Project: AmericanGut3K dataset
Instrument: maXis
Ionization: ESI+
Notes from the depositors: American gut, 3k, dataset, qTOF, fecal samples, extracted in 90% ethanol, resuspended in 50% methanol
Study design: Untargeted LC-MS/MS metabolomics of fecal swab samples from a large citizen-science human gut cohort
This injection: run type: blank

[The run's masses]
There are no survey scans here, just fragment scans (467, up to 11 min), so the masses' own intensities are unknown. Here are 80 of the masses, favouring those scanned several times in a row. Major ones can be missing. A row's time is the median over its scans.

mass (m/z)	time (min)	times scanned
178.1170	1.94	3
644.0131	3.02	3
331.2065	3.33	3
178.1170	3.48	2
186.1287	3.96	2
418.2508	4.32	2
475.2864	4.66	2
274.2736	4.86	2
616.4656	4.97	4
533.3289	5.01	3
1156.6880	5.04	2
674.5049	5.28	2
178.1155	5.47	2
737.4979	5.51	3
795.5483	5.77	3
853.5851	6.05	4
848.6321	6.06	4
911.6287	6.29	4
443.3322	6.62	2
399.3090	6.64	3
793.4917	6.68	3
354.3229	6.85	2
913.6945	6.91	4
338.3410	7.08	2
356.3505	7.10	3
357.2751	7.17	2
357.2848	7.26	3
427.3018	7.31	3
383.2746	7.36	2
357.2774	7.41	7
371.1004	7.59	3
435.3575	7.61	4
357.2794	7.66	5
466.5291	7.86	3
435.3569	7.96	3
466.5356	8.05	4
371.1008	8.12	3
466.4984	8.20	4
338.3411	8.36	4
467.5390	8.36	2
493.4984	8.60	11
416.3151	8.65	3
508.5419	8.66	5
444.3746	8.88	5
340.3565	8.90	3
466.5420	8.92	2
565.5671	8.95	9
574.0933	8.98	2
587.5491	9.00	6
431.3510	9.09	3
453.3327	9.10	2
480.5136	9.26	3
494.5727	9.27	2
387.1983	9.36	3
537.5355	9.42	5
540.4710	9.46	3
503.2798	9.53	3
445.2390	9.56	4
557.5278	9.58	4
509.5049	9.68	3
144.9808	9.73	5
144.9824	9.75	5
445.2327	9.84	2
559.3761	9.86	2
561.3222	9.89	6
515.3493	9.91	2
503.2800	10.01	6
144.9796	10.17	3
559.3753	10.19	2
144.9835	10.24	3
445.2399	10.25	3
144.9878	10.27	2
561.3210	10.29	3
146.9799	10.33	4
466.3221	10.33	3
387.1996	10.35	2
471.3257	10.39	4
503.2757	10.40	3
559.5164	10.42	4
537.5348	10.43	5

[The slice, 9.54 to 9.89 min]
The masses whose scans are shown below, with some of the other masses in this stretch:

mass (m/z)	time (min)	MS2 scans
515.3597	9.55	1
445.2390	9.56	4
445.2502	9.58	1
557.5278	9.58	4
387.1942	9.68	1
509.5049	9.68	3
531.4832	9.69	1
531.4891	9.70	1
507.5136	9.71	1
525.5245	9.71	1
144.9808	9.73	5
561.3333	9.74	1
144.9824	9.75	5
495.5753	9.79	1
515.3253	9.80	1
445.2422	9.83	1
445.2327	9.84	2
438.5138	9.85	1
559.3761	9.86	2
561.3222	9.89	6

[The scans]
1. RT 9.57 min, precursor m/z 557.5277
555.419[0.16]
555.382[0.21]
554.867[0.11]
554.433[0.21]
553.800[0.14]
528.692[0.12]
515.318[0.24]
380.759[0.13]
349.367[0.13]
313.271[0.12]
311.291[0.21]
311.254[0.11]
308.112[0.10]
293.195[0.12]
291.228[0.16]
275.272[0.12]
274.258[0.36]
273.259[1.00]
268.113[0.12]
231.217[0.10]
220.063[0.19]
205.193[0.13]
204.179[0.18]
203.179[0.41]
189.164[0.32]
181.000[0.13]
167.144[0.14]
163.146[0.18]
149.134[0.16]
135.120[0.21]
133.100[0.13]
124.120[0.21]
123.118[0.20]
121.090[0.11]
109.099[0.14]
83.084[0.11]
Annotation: Ion formula probably C38H69O2+. Much of the strong signal is not assigned to this ion.

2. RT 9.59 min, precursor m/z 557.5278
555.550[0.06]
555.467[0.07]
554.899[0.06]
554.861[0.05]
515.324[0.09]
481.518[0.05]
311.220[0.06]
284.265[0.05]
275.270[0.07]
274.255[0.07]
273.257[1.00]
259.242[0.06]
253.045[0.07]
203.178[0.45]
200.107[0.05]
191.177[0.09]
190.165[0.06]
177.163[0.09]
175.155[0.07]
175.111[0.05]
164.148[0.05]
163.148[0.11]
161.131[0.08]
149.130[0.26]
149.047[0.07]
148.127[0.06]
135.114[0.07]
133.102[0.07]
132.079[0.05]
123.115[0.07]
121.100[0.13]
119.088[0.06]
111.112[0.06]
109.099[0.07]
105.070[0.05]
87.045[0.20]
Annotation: Likely the lipid FA 38:4 (C38H68O2, [M+H]+). Estimated probability 0.74.
Assigned peaks: 273.257 C20H33+ | 259.242 C19H31+ | 203.178 C15H23+ | 177.163 C13H21+ | 175.111 C12H15O+ | 163.148 C12H19+ | 133.102 C10H13+ | 121.100 C9H13+ | 105.070 C8H9+ | 87.045 C4H7O2+

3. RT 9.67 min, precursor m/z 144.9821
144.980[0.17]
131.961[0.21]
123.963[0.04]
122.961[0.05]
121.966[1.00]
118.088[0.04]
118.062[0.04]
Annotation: Reads as inorganic or metal-containing ion. Estimated probability 0.80.

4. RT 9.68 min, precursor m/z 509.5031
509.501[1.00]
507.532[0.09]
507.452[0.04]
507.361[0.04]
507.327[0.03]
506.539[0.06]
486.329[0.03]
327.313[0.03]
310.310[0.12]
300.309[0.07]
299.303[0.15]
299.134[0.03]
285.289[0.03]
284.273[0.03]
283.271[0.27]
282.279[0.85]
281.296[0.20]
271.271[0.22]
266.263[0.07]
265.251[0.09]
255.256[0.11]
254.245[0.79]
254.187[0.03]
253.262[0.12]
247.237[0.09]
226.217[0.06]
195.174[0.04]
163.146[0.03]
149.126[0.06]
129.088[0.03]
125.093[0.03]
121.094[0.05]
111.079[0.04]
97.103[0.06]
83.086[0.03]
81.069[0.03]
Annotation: Ion formula probably C32H65N2O2+. This scan alone may not settle the call. Estimated probability 0.78.
Candidates for C32H64N2O2 [M+H]+, with the chance of each: N-[2-(tetradecanoylamino)ethyl]hexadecanamide, CCCCCCCCCCCCCCCC(=O)NCCNC(=O)CCCCCCCCCCCCC (9%) | N-[4-(tetradecanoylamino)butyl]tetradecanamide, CCCCCCCCCCCCCC(=O)NCCCCNC(=O)CCCCCCCCCCCCC (3%) | not listed (88%)
Assigned peaks: 509.501 precursor | 310.310 C20H40NO+ | 299.303 C18H39N2O+ | 282.279 C18H36NO+ | 281.296 C18H37N2+ | 265.251 C18H33O+ | 253.262 C16H33N2+ | 247.237 C13H31N2O2+ | 226.217 C14H28NO+ | 195.174 C13H23O+ | 81.069 C6H9+

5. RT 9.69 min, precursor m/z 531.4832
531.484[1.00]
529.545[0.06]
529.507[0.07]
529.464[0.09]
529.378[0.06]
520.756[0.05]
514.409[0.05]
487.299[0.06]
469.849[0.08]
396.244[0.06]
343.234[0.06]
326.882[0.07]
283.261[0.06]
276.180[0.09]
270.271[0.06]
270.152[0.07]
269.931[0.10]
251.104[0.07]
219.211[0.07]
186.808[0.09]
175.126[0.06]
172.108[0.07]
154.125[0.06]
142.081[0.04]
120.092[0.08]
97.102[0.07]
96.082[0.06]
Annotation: Ion formula probably C32H64N2NaO2+. This ion alone may not settle the call.

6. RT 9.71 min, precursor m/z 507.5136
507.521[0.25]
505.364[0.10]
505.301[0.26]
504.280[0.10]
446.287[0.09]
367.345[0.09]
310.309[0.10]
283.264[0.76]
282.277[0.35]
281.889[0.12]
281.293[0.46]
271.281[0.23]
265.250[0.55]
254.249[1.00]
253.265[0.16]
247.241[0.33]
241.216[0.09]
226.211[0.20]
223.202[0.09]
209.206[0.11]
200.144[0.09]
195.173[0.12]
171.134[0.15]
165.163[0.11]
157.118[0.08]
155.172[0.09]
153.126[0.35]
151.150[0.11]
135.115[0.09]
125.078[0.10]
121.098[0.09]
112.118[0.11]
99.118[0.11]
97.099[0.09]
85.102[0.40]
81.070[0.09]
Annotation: Ion formula probably C34H67O2+. Much of the strong signal is not assigned to this ion.

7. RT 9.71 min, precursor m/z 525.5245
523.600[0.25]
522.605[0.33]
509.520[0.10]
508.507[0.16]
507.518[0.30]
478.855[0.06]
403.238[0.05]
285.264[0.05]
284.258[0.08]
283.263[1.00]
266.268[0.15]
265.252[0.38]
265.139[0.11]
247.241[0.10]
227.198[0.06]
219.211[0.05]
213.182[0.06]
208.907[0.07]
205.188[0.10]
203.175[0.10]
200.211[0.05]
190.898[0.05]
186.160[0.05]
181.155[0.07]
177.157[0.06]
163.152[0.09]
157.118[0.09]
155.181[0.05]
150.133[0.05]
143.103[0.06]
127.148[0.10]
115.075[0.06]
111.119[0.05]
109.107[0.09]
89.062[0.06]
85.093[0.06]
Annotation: Ion formula probably C34H69O3+. Estimated probability 0.81. Class: Fatty Acyls.
Candidates for C34H68O3 [M+H]+, with the chance of each: hexadecyl 12-hydroxyoctadecanoate, CCCCCCCCCCCCCCCCOC(=O)CCCCCCCCCCC(O)CCCCCC (6%) | 2-hexadecoxyethyl hexadecanoate, CCCCCCCCCCCCCCCCOCCOC(=O)CCCCCCCCCCCCCCC (4%) | not listed (90%)
Assigned peaks: 283.263 C18H35O2+ | 265.252 C18H33O+ | 247.241 C18H31+ | 219.211 C16H27+ | 127.148 C9H19+ | 115.075 C6H11O2+

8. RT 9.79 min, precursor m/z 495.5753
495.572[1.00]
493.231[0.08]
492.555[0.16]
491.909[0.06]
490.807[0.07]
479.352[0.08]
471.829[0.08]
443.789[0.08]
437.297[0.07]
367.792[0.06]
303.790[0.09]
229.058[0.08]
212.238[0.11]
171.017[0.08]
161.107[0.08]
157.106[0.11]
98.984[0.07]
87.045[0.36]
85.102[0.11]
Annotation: Small ions: 87.045 C4H7O2+, 85.102 C6H13+. No formula scored well. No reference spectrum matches.

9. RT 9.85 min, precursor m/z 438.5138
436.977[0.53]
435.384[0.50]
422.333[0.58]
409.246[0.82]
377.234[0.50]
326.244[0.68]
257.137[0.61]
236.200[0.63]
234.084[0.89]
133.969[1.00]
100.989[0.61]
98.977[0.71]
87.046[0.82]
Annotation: Reads as inorganic or metal-containing ion. This scan alone may not settle the call. Estimated probability 0.51.

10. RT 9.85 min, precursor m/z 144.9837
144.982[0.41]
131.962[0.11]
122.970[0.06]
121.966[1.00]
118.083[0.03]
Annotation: Ion formula probably C5H2N2NaS+. This scan alone may not settle the call. Much of the strong signal is not assigned to this ion.

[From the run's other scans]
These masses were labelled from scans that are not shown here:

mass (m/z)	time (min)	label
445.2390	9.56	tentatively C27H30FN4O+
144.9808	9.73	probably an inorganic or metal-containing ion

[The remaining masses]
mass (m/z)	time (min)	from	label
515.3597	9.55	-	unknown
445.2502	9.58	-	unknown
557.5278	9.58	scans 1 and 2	likely FA 38:4, C38H68O2 [M+H]+
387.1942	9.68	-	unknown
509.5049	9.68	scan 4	tentatively C32H65N2O2+
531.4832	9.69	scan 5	tentatively C32H64N2NaO2+
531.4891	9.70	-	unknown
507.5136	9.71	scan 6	tentatively C34H67O2+ (the spectrum may be mixed)
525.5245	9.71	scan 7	tentatively C34H69O3+
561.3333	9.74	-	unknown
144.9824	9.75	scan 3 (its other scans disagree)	probably an inorganic or metal-containing ion
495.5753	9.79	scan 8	unknown
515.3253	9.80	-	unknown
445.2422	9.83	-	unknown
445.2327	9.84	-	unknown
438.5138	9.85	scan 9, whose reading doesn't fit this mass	unknown
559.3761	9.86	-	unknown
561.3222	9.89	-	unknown